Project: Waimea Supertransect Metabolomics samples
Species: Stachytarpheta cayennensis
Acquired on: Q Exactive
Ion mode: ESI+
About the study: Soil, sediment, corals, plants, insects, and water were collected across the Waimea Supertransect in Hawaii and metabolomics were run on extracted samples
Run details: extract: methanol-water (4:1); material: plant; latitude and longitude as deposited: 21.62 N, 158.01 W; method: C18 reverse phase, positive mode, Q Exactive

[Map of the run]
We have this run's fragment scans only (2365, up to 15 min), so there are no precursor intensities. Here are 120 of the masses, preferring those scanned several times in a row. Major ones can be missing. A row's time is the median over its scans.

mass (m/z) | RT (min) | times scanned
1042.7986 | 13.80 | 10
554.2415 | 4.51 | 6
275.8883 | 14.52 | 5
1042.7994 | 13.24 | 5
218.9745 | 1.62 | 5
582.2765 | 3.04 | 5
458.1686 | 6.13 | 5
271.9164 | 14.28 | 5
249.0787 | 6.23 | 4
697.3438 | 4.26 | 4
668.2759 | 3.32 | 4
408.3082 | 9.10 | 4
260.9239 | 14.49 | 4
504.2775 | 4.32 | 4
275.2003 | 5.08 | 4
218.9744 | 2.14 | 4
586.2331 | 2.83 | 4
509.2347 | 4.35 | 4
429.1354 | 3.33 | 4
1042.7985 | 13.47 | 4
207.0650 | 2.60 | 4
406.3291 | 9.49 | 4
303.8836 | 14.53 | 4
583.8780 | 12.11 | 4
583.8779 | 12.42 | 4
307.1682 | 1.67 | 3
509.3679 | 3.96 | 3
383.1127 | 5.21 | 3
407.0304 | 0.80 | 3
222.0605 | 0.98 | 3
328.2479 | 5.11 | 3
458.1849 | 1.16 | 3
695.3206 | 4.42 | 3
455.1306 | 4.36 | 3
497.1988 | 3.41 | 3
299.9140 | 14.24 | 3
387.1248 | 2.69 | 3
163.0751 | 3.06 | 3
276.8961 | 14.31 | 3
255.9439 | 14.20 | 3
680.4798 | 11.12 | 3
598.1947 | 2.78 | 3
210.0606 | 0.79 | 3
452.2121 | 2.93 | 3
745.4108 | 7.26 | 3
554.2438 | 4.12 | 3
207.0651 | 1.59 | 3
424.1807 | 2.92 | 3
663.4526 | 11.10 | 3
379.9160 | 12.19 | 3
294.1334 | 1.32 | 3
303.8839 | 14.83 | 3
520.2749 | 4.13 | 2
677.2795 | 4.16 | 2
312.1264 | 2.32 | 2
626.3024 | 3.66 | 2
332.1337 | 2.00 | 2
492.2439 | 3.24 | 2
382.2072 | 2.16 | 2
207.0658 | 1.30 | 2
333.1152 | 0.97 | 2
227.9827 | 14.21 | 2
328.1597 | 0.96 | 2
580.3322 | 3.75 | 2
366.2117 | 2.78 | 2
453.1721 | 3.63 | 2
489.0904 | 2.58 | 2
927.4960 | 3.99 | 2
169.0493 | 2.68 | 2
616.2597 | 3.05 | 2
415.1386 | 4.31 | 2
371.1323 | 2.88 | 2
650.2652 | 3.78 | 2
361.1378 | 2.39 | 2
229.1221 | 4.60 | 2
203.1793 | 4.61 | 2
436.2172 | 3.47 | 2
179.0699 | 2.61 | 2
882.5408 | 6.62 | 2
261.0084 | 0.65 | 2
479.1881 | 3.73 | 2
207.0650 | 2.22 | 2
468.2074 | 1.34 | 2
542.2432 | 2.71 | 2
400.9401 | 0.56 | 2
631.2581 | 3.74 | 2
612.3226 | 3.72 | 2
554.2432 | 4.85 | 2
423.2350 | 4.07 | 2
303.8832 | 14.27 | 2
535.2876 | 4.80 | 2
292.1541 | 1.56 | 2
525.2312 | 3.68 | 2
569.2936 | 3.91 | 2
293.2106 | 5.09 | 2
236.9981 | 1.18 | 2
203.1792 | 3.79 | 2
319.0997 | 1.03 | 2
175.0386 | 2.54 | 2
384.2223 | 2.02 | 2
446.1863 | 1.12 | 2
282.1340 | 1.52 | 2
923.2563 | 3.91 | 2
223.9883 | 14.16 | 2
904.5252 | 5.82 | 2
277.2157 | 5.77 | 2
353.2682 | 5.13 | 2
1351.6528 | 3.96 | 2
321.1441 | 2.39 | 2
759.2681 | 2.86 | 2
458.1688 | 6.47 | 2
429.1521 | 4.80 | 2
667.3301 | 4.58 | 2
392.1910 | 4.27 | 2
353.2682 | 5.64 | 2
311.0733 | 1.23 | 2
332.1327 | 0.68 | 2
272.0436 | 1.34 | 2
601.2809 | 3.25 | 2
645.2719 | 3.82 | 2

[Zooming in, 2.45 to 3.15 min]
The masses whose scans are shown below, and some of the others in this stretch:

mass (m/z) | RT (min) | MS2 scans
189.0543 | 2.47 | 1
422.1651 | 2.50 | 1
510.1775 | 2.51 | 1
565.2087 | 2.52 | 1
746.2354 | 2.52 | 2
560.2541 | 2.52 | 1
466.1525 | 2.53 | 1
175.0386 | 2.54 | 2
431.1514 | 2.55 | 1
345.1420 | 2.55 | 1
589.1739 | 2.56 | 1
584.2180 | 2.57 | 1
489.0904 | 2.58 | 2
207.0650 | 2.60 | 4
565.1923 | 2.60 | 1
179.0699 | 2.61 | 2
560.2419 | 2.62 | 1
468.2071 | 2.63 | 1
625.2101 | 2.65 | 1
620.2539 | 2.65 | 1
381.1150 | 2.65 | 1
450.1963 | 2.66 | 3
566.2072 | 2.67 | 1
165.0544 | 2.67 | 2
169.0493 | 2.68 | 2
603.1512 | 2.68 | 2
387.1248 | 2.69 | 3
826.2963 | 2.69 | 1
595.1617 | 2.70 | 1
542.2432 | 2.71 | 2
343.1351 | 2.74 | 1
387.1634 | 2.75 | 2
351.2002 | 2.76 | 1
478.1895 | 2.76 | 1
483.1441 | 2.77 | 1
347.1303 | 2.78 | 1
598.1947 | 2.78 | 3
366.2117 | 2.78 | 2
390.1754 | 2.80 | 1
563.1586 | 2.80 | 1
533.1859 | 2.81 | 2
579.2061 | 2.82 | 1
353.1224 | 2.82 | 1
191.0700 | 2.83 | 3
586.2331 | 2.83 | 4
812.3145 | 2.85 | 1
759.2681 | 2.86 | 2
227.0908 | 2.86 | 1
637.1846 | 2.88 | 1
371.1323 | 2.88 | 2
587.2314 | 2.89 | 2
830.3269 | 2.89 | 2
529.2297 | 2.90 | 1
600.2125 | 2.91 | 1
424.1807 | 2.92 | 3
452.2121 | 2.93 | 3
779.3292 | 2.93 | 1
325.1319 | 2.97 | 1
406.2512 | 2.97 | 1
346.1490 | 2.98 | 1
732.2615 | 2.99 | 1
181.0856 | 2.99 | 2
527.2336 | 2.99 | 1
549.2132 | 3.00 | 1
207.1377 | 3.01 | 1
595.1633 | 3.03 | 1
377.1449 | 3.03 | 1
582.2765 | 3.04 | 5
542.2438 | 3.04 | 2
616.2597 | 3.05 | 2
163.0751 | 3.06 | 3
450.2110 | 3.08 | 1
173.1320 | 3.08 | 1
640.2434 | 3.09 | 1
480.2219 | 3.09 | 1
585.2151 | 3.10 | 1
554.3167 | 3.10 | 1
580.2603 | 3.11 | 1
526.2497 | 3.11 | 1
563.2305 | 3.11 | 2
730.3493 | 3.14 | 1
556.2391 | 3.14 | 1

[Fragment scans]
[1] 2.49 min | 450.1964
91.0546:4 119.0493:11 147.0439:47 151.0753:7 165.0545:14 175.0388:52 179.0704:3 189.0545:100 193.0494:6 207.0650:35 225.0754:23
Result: Likely formula C19H28O11 ([M+NH4]+, ion C19H32NO11+).
Chance of each structure for C19H28O11 [M+NH4]+: CCOC1C=C(CO)C2C(OC3OC(CO)C(O)C(O)C3O)OC=C(C(=O)OC)C12: 0.50; CCOC1C=C(C)C2C(OC3OC(CO)C(O)C(O)C3O)OC=C(C(=O)OC)C12O: 0.14; CC=C1C(OC2OC(CO)C(O)C(O)C2O)OC=C(C(=O)OC)C1CC(=O)OCC: 0.06; none of these: 0.30
Annotated peaks: m/z 225.0754 C11H13O5+; m/z 207.0650 C11H11O4+; m/z 193.0494 C10H9O4+; m/z 189.0545 C11H9O3+; m/z 175.0388 C10H7O3+; m/z 165.0545 C9H9O3+; m/z 151.0753 C9H11O2+; m/z 147.0439 C9H7O2+; m/z 119.0493 C8H7O+; m/z 91.0546 C7H7+

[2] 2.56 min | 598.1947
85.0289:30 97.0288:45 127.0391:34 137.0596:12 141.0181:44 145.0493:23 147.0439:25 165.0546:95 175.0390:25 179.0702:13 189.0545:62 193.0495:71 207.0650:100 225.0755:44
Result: Likely formula C23H32O17 ([M+NH4]+, ion C23H36NO17+).
Annotated peaks: m/z 225.0755 C11H13O5+; m/z 207.0650 C11H11O4+; m/z 193.0495 C10H9O4+; m/z 189.0545 C11H9O3+; m/z 179.0702 C10H11O3+; m/z 175.0390 C10H7O3+; m/z 165.0546 C9H9O3+; m/z 147.0439 C9H7O2+; m/z 145.0493 C6H9O4+; m/z 141.0181 C6H5O4+; m/z 137.0596 C8H9O2+; m/z 127.0391 C6H7O3+; m/z 97.0288 C5H5O2+; m/z 85.0289 C4H5O2+

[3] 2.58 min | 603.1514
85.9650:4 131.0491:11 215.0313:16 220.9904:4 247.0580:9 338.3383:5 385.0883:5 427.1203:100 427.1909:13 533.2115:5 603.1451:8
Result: Likely formula C23H32O17 ([M+Na]+, ion C23H32NaO17+). This ion alone may not settle the call.
Annotated peaks: m/z 427.1203 C17H24NaO11+ (C6H8O6 lost); m/z 247.0580 C11H12NaO5+; m/z 215.0313 C10H8NaO4+; m/z 131.0491 C9H7O+

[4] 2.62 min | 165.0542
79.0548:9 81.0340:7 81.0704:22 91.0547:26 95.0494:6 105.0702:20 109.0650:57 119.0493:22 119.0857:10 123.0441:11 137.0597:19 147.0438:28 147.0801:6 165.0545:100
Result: The ion is C9H9O3+.
Annotated peaks: m/z 165.0545 C9H9O3+ (precursor); m/z 147.0438 C9H7O2+ (H2O lost); m/z 137.0597 C8H9O2+ (CO lost); m/z 123.0441 C7H7O2+ (C2H2O lost); m/z 119.0493 C8H7O+ (CH2O2 lost); m/z 109.0650 C7H9O+ (C2O2 lost); m/z 95.0494 C6H7O+ (C3H2O2 lost); m/z 91.0547 C7H7+ (C2H2O3 lost); m/z 81.0704 C6H9+ (C3O3 lost); m/z 81.0340 C5H5O+ (C4H4O2 lost); m/z 79.0548 C6H7+ (C3H2O3 lost)

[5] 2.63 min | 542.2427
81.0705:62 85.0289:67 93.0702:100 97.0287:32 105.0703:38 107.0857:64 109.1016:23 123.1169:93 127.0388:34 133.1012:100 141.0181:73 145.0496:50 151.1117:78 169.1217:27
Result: Likely formula C22H36O14 ([M+NH4]+, ion C22H40NO14+).
Annotated peaks: m/z 169.1217 C10H17O2+; m/z 151.1117 C10H15O+; m/z 145.0496 C6H9O4+; m/z 141.0181 C6H5O4+; m/z 133.1012 C10H13+; m/z 127.0388 C6H7O3+; m/z 123.1169 C9H15+; m/z 109.1016 C8H13+; m/z 107.0857 C8H11+; m/z 105.0703 C8H9+; m/z 97.0287 C5H5O2+; m/z 93.0702 C7H9+; m/z 85.0289 C4H5O2+; m/z 81.0705 C6H9+

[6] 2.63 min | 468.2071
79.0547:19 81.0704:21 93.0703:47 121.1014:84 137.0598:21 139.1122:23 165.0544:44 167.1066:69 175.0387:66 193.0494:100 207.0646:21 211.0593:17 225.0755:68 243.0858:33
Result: Likely formula C19H30O12 ([M+NH4]+, ion C19H34NO12+).
Annotated peaks: m/z 243.0858 C11H15O6+; m/z 225.0755 C11H13O5+; m/z 207.0646 C11H11O4+; m/z 193.0494 C10H9O4+; m/z 175.0387 C10H7O3+; m/z 167.1066 C10H15O2+; m/z 165.0544 C9H9O3+; m/z 139.1122 C9H15O+; m/z 137.0598 C8H9O2+; m/z 121.1014 C9H13+; m/z 93.0703 C7H9+; m/z 81.0704 C6H9+; m/z 79.0547 C6H7+

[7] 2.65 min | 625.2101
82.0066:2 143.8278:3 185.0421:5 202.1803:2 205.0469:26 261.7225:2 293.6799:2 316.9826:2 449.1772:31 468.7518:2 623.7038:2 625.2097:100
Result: Likely formula C27H38O15 ([M+Na]+, ion C27H38NaO15+).
Annotated peaks: m/z 625.2097 C27H38NaO15+ (precursor); m/z 205.0469 C9H10NaO4+; m/z 185.0421 C6H10NaO5+

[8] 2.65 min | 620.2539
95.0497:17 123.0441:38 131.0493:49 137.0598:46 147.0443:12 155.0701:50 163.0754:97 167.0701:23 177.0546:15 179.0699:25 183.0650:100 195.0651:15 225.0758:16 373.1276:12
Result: Comes out with scan 7, and together they fit one molecule, C27H38O15, as [M+Na]+ there and [M+NH4]+ here. The ion is then C27H42NO15+.
Chance of each structure for C27H38O15 [M+NH4]+: COc1cc(C(O)C(CO)Oc2c(OC)cc(C(O)C(O)CO)cc2OC)ccc1OC1OC(CO)C(O)C(O)C1O (in silico): 0.09; COc1cc(C(OC2OC(CO)C(O)C(O)C2O)C(CO)Oc2c(OC)cc(C(O)C(O)CO)cc2OC)ccc1O (in silico): 0.05; none of these: 0.86
Annotated peaks: m/z 225.0758 C11H13O5+; m/z 195.0651 C10H11O4+; m/z 183.0650 C9H11O4+; m/z 179.0699 C10H11O3+; m/z 177.0546 C10H9O3+; m/z 167.0701 C9H11O3+; m/z 163.0754 C10H11O2+; m/z 155.0701 C8H11O3+; m/z 147.0443 C9H7O2+; m/z 137.0598 C8H9O2+; m/z 131.0493 C9H7O+; m/z 123.0441 C7H7O2+; m/z 95.0497 C6H7O+

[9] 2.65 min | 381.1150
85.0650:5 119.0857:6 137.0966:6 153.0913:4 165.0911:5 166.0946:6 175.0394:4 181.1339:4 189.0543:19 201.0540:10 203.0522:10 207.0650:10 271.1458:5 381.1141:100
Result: Best ion formula, uncertain: C16H22NaO9+.
Annotated peaks: m/z 381.1141 C16H22NaO9+ (precursor); m/z 207.0650 C11H11O4+ (C5H11NaO5 lost); m/z 203.0522 C6H12NaO6+ (C10H10O3 lost); m/z 201.0540 C12H9O3+; m/z 189.0543 C11H9O3+; m/z 175.0394 C10H7O3+; m/z 165.0911 C10H13O2+; m/z 153.0913 C9H13O2+; m/z 137.0966 C9H13O+; m/z 119.0857 C9H11+; m/z 85.0650 C5H9O+

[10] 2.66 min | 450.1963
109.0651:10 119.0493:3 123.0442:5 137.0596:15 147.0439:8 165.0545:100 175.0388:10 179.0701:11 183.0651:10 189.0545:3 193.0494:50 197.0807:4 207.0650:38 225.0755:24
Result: Likely formula C19H28O11 ([M+NH4]+, ion C19H32NO11+).
Chance of each structure for C19H28O11 [M+NH4]+: CCOC1C=C(CO)C2C(OC3OC(CO)C(O)C(O)C3O)OC=C(C(=O)OC)C12: 0.16; CCOC1C=C(C)C2C(OC3OC(CO)C(O)C(O)C3O)OC=C(C(=O)OC)C12O: 0.11; CCOC1C2C(C(=O)OC)=COC(OC3OC(CO)C(O)C(O)C3O)C2C2(C)OC12 (in silico): 0.06; CC=C1C(OC2OC(CO)C(O)C(O)C2O)OC=C(C(=O)OC)C1CC(=O)OCC: 0.06; none of these: 0.61
Annotated peaks: m/z 225.0755 C11H13O5+; m/z 207.0650 C11H11O4+; m/z 193.0494 C10H9O4+; m/z 183.0651 C9H11O4+; m/z 179.0701 C10H11O3+; m/z 175.0388 C10H7O3+; m/z 165.0545 C9H9O3+; m/z 147.0439 C9H7O2+; m/z 137.0596 C8H9O2+; m/z 123.0442 C7H7O2+; m/z 109.0651 C7H9O+

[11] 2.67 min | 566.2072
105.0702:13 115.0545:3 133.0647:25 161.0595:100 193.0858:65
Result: Likely formula C23H32O15 ([M+NH4]+, ion C23H36NO15+).
Annotated peaks: m/z 193.0858 C11H13O3+; m/z 161.0595 C10H9O2+; m/z 133.0647 C9H9O+; m/z 105.0702 C8H9+

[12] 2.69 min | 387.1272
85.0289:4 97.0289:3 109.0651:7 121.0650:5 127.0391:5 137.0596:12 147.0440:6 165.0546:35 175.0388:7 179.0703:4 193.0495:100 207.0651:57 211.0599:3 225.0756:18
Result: Best ion formula, uncertain: C17H23O10+.
Annotated peaks: m/z 225.0756 C11H13O5+ (C6H10O5 lost); m/z 207.0651 C11H11O4+ (C6H12O6 lost); m/z 193.0495 C10H9O4+ (C7H14O6 lost); m/z 175.0388 C10H7O3+; m/z 165.0546 C9H9O3+; m/z 147.0440 C9H7O2+; m/z 137.0596 C8H9O2+; m/z 127.0391 C6H7O3+; m/z 121.0650 C8H9O+; m/z 109.0651 C7H9O+; m/z 85.0289 C4H5O2+

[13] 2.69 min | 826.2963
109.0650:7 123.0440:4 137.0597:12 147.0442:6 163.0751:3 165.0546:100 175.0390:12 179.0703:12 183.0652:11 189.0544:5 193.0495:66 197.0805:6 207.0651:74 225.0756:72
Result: Likely formula C34H48O22 ([M+NH4]+, ion C34H52NO22+). Likely class: Prenol lipids.
Annotated peaks: m/z 225.0756 C11H13O5+; m/z 207.0651 C11H11O4+; m/z 197.0805 C10H13O4+; m/z 193.0495 C10H9O4+; m/z 189.0544 C11H9O3+; m/z 183.0652 C9H11O4+; m/z 179.0703 C10H11O3+; m/z 175.0390 C10H7O3+; m/z 165.0546 C9H9O3+; m/z 147.0442 C9H7O2+; m/z 137.0597 C8H9O2+; m/z 109.0650 C7H9O+

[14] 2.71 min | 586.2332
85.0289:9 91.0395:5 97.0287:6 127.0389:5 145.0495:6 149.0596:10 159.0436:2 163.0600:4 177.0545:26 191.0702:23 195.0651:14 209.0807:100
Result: Likely formula C23H36O16 ([M+NH4]+, ion C23H40NO16+). Likely class: Prenol lipids.
Chance of each structure for C23H36O16 [M+NH4]+: COC(=O)C1=COC(OC2OC(COC3OC(CO)C(O)C(O)C3O)C(O)C(O)C2O)C2C(C)(O)CCC12O: 0.12; COC(=O)C1=COC(OC2OC(COC3OC(CO)C(O)C(O)C3O)C(O)C(O)C2O)C2C(C)C(O)CC12O: 0.06; none of these: 0.82
Annotated peaks: m/z 209.0807 C11H13O4+; m/z 195.0651 C10H11O4+; m/z 191.0702 C11H11O3+; m/z 177.0545 C10H9O3+; m/z 163.0600 C6H11O5+; m/z 149.0596 C9H9O2+; m/z 145.0495 C6H9O4+; m/z 127.0389 C6H7O3+; m/z 97.0287 C5H5O2+; m/z 91.0395 C3H7O3+; m/z 85.0289 C4H5O2+

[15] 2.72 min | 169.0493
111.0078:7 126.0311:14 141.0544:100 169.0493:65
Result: [M+H]+ of C8H8O4; best candidate, uncertain: 2,6-Dimethoxyquinone, COC1=CC(=O)C=C(OC)C1=O.
Chance of each structure for C8H8O4 [M+H]+: 2,6-Dimethoxyquinone, COC1=CC(=O)C=C(OC)C1=O: 0.58; 3-methoxy-6-methylcyclohex-5-ene-1,2,4-trione, COC1C(=O)C=C(C)C(=O)C1=O: 0.06; none of these: 0.36
Annotated peaks: m/z 169.0493 C8H9O4+ (precursor); m/z 141.0544 C7H9O3+ (CO lost); m/z 126.0311 C6H6O3+•; m/z 111.0078 C5H3O3+ (C3H6O lost)

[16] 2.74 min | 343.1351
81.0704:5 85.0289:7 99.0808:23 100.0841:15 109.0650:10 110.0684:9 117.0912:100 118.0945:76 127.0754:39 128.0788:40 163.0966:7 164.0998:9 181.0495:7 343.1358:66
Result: Likely formula C14H24O8 ([M+Na]+, ion C14H24NaO8+).
Annotated peaks: m/z 343.1358 C14H24NaO8+ (precursor); m/z 181.0495 C9H9O4+; m/z 163.0966 C7H15O4+ (C7H9NaO4 lost); m/z 127.0754 C7H11O2+; m/z 117.0912 C6H13O2+; m/z 109.0650 C7H9O+; m/z 99.0808 C6H11O+; m/z 85.0289 C4H5O2+; m/z 81.0704 C6H9+

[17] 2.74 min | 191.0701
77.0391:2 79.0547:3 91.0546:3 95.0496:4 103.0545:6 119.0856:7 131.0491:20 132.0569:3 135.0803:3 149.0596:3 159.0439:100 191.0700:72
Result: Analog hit: Sinapyl alcohol | COc1cc(C=CCO)cc(OC)c1O | [M+H-H2O]+ | delta -2.0157 | -H2. That gives C11H11O3+. The link is tentative.
Annotated peaks: m/z 191.0700 C11H11O3+ (precursor); m/z 159.0439 C10H7O2+ (CH4O lost); m/z 149.0596 C9H9O2+ (C2H2O lost); m/z 135.0803 C9H11O+ (C2O2 lost); m/z 131.0491 C9H7O+ (C2H4O2 lost); m/z 119.0856 C9H11+ (C2O3 lost); m/z 103.0545 C8H7+ (C3H4O3 lost); m/z 95.0496 C6H7O+ (C5H4O2 lost); m/z 91.0546 C7H7+ (C4H4O3 lost); m/z 79.0547 C6H7+ (C5H4O3 lost); m/z 77.0391 C6H5+ (C5H6O3 lost)

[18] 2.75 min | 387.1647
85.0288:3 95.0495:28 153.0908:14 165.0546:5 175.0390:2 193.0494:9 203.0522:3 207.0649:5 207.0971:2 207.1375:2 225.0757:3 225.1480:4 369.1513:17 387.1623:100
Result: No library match. No formula scored well. Fragments with one fitting formula: 95.0495 C6H7O+, 85.0288 C4H5O2+.

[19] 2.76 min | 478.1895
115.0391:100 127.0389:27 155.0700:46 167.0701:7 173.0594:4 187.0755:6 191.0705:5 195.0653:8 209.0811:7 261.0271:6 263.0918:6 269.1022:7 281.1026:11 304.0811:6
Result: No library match. Candidate ion formulas, none certain: C24H32NO7S+, score 0.32. Fragments with one fitting formula: 155.0700 C8H11O3+, 127.0389 C6H7O3+, 115.0391 C5H7O3+.

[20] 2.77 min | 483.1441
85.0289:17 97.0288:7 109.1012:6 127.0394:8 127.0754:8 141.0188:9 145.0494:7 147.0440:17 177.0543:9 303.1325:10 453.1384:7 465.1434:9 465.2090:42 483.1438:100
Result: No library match. No formula scored well. Fragments with one fitting formula: 141.0188 C6H5O4+, 127.0754 C7H11O2+, 127.0394 C6H7O3+, 109.1012 C8H13+, 97.0288 C5H5O2+, 85.0289 C4H5O2+.

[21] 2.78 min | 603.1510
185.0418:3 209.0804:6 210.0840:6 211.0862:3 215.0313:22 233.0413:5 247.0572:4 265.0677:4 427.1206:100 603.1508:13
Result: Best ion formula, uncertain: C23H32NaO17+. This scan alone may not settle the call.
Annotated peaks: m/z 603.1508 C23H32NaO17+ (precursor); m/z 427.1206 C17H24NaO11+ (C6H8O6 lost); m/z 233.0413 C10H10NaO5+; m/z 215.0313 C10H8NaO4+; m/z 209.0804 C11H13O4+

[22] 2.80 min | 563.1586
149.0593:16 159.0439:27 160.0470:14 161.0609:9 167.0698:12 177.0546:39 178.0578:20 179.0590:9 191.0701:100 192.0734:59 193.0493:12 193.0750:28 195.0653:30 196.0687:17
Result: The ion is C23H31O16+. This scan alone may not settle the call.
Annotated peaks: m/z 195.0653 C10H11O4+; m/z 193.0493 C10H9O4+; m/z 191.0701 C11H11O3+; m/z 177.0546 C10H9O3+; m/z 167.0698 C9H11O3+; m/z 159.0439 C10H7O2+; m/z 149.0593 C9H9O2+

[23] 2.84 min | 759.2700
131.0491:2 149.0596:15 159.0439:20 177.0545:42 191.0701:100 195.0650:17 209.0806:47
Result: Formula C34H46O19 ([M+H]+), rings plus double bonds: 12. No structure assigned.
Annotated peaks: m/z 209.0806 C11H13O4+; m/z 195.0650 C10H11O4+; m/z 191.0701 C11H11O3+; m/z 177.0545 C10H9O3+; m/z 159.0439 C10H7O2+; m/z 149.0596 C9H9O2+

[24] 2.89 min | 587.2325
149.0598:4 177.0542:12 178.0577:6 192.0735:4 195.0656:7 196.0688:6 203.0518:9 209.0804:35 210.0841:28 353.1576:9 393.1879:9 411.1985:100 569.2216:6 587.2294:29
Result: Likely formula C25H40O14 ([M+Na]+, ion C25H40NaO14+).
Annotated peaks: m/z 587.2294 C25H40NaO14+ (precursor); m/z 569.2216 C25H38NaO13+ (H2O lost); m/z 411.1985 C19H32NaO8+ (C6H8O6 lost); m/z 393.1879 C19H30NaO7+ (C6H10O7 lost); m/z 353.1576 C16H26NaO7+; m/z 209.0804 C11H13O4+; m/z 203.0518 C6H12NaO6+; m/z 195.0656 C10H11O4+; m/z 177.0542 C10H9O3+

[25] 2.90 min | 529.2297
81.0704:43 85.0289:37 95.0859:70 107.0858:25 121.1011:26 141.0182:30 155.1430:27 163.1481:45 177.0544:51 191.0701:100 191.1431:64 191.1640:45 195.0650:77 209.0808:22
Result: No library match. No formula scored well. Fragments with one fitting formula: 163.1481 C12H19+, 155.1430 C10H19O+, 141.0182 C6H5O4+, 121.1011 C9H13+, 107.0858 C8H11+, 95.0859 C7H11+, 85.0289 C4H5O2+, 81.0704 C6H9+.

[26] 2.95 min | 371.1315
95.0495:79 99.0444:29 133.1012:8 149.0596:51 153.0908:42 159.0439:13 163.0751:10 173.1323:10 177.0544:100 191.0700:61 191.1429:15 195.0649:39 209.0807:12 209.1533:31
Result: [M+H-H2O]+ of C17H24O10; a weak lead is Geniposide, COC(=O)C1=COC(OC2OC(CO)C(O)C(O)C2O)C2C(CO)=CCC12 or something close to it.
Annotated peaks: m/z 209.1533 C13H21O2+ (C4H2O7 lost); m/z 209.0807 C11H13O4+ (C6H10O5 lost); m/z 195.0649 C10H11O4+ (C7H12O5 lost); m/z 191.1429 C13H19O+ (C4H4O8 lost); m/z 191.0700 C11H11O3+ (C6H12O6 lost); m/z 177.0544 C10H9O3+ (C7H14O6 lost); m/z 173.1323 C13H17+ (C4H6O9 lost); m/z 163.0751 C10H11O2+; m/z 159.0439 C10H7O2+; m/z 153.0908 C9H13O2+; m/z 149.0596 C9H9O2+; m/z 133.1012 C10H13+; m/z 99.0444 C5H7O2+; m/z 95.0495 C6H7O+

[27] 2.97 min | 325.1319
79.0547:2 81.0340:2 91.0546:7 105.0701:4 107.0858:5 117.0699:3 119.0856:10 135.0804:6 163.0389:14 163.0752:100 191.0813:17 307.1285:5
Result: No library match. Candidate ion formulas, none certain: C14H21N4O3S+, score 0.10. Fragments with one fitting formula: 135.0804 C9H11O+, 119.0856 C9H11+, 91.0546 C7H7+.

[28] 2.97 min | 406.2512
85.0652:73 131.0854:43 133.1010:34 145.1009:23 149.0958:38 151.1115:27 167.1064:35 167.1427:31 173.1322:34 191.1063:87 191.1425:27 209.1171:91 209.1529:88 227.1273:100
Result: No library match. No formula scored well. Fragments with one fitting formula: 173.1322 C13H17+, 167.1427 C11H19O+, 151.1115 C10H15O+, 149.0958 C10H13O+, 145.1009 C11H13+, 133.1010 C10H13+, 131.0854 C10H11+, 85.0652 C5H9O+.

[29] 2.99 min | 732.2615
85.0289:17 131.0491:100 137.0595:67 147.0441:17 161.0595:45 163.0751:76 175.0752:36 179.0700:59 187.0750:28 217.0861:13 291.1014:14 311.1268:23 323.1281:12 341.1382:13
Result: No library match. No formula scored well. Fragments with one fitting formula: 85.0289 C4H5O2+.

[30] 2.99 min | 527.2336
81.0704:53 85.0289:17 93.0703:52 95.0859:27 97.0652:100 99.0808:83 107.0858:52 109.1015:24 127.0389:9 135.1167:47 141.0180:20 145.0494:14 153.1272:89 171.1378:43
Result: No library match. Candidate ion formulas, none certain: C22H39O14+, score 0.72; C33H36O4P+, score 0.11. The first would be C22H38O14 as [M+H]+. If C22H39O14+: assigned ions: 171.1378 C10H19O2+, 153.1272 C10H17O+, 145.0494 C6H9O4+, 141.0180 C6H5O4+, 135.1167 C10H15+, 127.0389 C6H7O3+, 109.1015 C8H13+, 107.0858 C8H11+, 99.0808 C6H11O+, 97.0652 C6H9O+, 95.0859 C7H11+, 93.0703 C7H9+, 85.0289 C4H5O2+, 81.0704 C6H9+.

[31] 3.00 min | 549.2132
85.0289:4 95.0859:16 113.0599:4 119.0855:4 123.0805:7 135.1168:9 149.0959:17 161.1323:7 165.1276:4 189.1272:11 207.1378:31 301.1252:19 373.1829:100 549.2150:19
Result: Best ion formula, uncertain: C22H38NaO14+. This ion alone may not settle the call.
Annotated peaks: m/z 549.2150 C22H38NaO14+ (precursor); m/z 373.1829 C16H30NaO8+ (C6H8O6 lost); m/z 301.1252 C12H22NaO7+; m/z 207.1378 C13H19O2+; m/z 189.1272 C13H17O+; m/z 165.1276 C11H17O+; m/z 161.1323 C12H17+; m/z 149.0959 C10H13O+; m/z 135.1168 C10H15+; m/z 123.0805 C8H11O+; m/z 119.0855 C9H11+; m/z 113.0599 C6H9O2+; m/z 95.0859 C7H11+; m/z 85.0289 C4H5O2+

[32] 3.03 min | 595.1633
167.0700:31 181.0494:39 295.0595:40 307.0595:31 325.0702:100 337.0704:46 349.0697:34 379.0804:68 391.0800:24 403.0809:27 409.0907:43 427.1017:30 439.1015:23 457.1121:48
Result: The ion is C27H31O15+.
Annotated peaks: m/z 457.1121 C23H21O10+ (C4H10O5 lost); m/z 427.1017 C22H19O9+ (C5H12O6 lost); m/z 337.0704 C19H13O6+; m/z 325.0702 C18H13O6+; m/z 307.0595 C18H11O5+; m/z 295.0595 C17H11O5+; m/z 181.0494 C9H9O4+; m/z 167.0700 C9H11O3+

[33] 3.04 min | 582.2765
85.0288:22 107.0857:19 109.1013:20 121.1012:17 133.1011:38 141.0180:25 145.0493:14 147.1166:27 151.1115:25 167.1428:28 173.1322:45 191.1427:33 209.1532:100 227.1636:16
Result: Likely formula C25H40O14 ([M+NH4]+, ion C25H44NO14+).
Annotated peaks: m/z 227.1636 C13H23O3+; m/z 209.1532 C13H21O2+; m/z 191.1427 C13H19O+; m/z 173.1322 C13H17+; m/z 167.1428 C11H19O+; m/z 151.1115 C10H15O+; m/z 147.1166 C11H15+; m/z 145.0493 C6H9O4+; m/z 141.0180 C6H5O4+; m/z 133.1011 C10H13+; m/z 121.1012 C9H13+; m/z 109.1013 C8H13+; m/z 107.0857 C8H11+; m/z 85.0288 C4H5O2+

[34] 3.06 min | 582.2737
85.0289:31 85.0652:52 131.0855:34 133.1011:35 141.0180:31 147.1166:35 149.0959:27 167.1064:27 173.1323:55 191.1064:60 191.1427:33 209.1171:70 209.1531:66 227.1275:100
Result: Likely formula C25H40O14 ([M+NH4]+, ion C25H44NO14+). This scan alone may not settle the call.
Annotated peaks: m/z 227.1275 C12H19O4+; m/z 209.1531 C13H21O2+; m/z 209.1171 C12H17O3+; m/z 191.1427 C13H19O+; m/z 191.1064 C12H15O2+; m/z 173.1323 C13H17+; m/z 167.1064 C10H15O2+; m/z 149.0959 C10H13O+; m/z 147.1166 C11H15+; m/z 141.0180 C6H5O4+; m/z 133.1011 C10H13+; m/z 131.0855 C10H11+; m/z 85.0652 C5H9O+; m/z 85.0289 C4H5O2+

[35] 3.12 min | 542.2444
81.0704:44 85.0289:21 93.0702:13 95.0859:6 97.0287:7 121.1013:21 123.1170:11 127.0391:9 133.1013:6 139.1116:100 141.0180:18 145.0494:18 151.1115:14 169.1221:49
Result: Best ion formula, uncertain: C22H40NO14+.
Annotated peaks: m/z 169.1221 C10H17O2+; m/z 151.1115 C10H15O+; m/z 145.0494 C6H9O4+; m/z 141.0180 C6H5O4+; m/z 139.1116 C9H15O+; m/z 133.1013 C10H13+; m/z 127.0391 C6H7O3+; m/z 123.1170 C9H15+; m/z 121.1013 C9H13+; m/z 97.0287 C5H5O2+; m/z 95.0859 C7H11+; m/z 93.0702 C7H9+; m/z 85.0289 C4H5O2+; m/z 81.0704 C6H9+

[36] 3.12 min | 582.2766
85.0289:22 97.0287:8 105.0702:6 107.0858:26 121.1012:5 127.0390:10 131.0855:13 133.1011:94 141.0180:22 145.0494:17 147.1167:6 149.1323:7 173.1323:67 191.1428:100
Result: Likely formula C25H40O14 ([M+NH4]+, ion C25H44NO14+).
Annotated peaks: m/z 191.1428 C13H19O+; m/z 173.1323 C13H17+; m/z 149.1323 C11H17+; m/z 147.1167 C11H15+; m/z 145.0494 C6H9O4+; m/z 141.0180 C6H5O4+; m/z 133.1011 C10H13+; m/z 131.0855 C10H11+; m/z 127.0390 C6H7O3+; m/z 121.1012 C9H13+; m/z 107.0858 C8H11+; m/z 105.0702 C8H9+; m/z 97.0287 C5H5O2+; m/z 85.0289 C4H5O2+

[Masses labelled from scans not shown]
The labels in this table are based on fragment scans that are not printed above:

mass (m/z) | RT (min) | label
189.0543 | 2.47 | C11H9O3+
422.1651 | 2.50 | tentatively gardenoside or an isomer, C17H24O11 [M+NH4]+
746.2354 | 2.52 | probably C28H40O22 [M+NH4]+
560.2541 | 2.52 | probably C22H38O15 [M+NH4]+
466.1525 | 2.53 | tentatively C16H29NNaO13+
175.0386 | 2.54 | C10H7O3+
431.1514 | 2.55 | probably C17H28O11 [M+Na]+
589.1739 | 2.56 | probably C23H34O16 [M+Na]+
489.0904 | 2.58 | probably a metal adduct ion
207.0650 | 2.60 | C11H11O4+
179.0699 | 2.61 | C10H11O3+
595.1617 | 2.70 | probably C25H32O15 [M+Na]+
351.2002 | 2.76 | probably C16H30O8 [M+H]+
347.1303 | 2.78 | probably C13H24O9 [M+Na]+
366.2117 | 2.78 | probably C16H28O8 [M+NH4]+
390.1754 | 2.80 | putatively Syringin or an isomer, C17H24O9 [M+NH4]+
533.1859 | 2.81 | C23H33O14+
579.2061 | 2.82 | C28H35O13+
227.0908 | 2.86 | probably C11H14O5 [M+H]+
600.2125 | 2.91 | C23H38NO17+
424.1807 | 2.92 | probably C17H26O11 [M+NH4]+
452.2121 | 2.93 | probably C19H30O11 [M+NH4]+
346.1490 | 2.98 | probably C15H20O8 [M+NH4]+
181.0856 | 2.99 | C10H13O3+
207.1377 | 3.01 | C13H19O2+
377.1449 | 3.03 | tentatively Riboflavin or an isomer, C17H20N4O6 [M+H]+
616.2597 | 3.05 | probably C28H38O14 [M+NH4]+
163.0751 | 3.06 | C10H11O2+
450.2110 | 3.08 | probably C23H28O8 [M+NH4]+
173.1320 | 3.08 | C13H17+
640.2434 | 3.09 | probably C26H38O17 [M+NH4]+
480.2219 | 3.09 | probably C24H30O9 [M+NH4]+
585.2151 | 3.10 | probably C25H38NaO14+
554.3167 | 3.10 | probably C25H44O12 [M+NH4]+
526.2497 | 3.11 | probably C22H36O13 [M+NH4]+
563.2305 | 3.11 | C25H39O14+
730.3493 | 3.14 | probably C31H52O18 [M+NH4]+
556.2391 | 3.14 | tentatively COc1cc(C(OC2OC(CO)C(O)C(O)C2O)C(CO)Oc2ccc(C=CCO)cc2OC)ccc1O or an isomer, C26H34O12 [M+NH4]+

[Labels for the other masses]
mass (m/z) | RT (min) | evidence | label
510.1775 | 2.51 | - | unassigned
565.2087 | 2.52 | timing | probably [M+Na]+ of the molecule that gives 560.2541 (C22H38O15)
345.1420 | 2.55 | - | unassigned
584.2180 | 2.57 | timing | probably [M+NH4]+ of the molecule that gives 589.1739 (C23H34O16)
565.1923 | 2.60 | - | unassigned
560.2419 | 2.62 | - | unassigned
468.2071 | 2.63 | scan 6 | probably C19H30O12 [M+NH4]+
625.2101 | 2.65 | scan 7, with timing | probably [M+Na]+ of the molecule that gives 620.2539 (C27H38O15)
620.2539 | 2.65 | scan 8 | probably C27H38O15 [M+NH4]+
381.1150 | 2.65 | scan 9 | tentatively C16H22NaO9+
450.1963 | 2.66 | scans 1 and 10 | probably C19H28O11 [M+NH4]+
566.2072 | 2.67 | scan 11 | probably C23H32O15 [M+NH4]+
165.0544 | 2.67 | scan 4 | C9H9O3+
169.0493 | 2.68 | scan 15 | tentatively 2,6-Dimethoxyquinone, C8H8O4 [M+H]+
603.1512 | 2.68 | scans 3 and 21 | probably C23H32O17 [M+Na]+
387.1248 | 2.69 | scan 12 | tentatively C17H23O10+
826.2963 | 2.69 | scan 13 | probably C34H48O22 [M+NH4]+
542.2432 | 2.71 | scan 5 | probably C22H36O14 [M+NH4]+
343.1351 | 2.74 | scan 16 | probably C14H24O8 [M+Na]+
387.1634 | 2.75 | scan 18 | unassigned
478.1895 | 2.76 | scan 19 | unassigned
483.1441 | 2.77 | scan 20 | unassigned
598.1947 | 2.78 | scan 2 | probably C23H32O17 [M+NH4]+
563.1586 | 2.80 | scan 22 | probably C23H31O16+
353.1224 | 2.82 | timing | probably [M+H-2H2O]+ of the molecule that gives 371.1323 (tentatively Geniposide or an isomer)
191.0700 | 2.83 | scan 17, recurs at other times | C11H11O3+ (perhaps background, or a peak's tail)
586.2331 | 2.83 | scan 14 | probably C23H36O16 [M+NH4]+
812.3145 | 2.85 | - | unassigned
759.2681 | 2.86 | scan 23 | probably C34H46O19 [M+H]+
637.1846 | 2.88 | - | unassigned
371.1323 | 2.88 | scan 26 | tentatively Geniposide or an isomer, C17H24O10 [M+H-H2O]+
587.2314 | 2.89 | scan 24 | probably C25H40O14 [M+Na]+
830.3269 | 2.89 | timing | probably [2M+NH4]+ of the molecule that gives 424.1807 (C17H26O11)
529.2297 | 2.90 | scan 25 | unassigned
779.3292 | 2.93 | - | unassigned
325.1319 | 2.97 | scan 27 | unassigned
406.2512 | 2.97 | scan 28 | unassigned
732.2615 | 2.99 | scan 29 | unassigned
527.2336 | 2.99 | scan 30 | unassigned
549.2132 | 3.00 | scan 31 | tentatively C22H38NaO14+
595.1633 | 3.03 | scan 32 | C27H31O15+
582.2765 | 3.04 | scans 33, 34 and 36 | probably C25H40O14 [M+NH4]+
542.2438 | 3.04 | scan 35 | tentatively C22H40NO14+
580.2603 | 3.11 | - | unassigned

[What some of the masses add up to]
- At 2.52 min, 2 masses probably come from one molecule, C22H38O15: 560.2541 [M+NH4]+ and 565.2087 [M+Na]+.
- At 2.56 min, 2 masses probably come from one molecule, C23H34O16: 589.1739 [M+Na]+ and 584.2180 [M+NH4]+.
- At 2.65 min, 2 masses probably come from one molecule, C27H38O15: 620.2539 [M+NH4]+ and 625.2101 [M+Na]+.
- At 2.88 min, 2 masses probably come from one molecule, tentatively Geniposide or an isomer (C17H24O10): 371.1323 [M+H-H2O]+ and 353.1224 [M+H-2H2O]+.
- At 2.92 min, 2 masses probably come from one molecule, C17H26O11: 424.1807 [M+NH4]+ and 830.3269 [2M+NH4]+.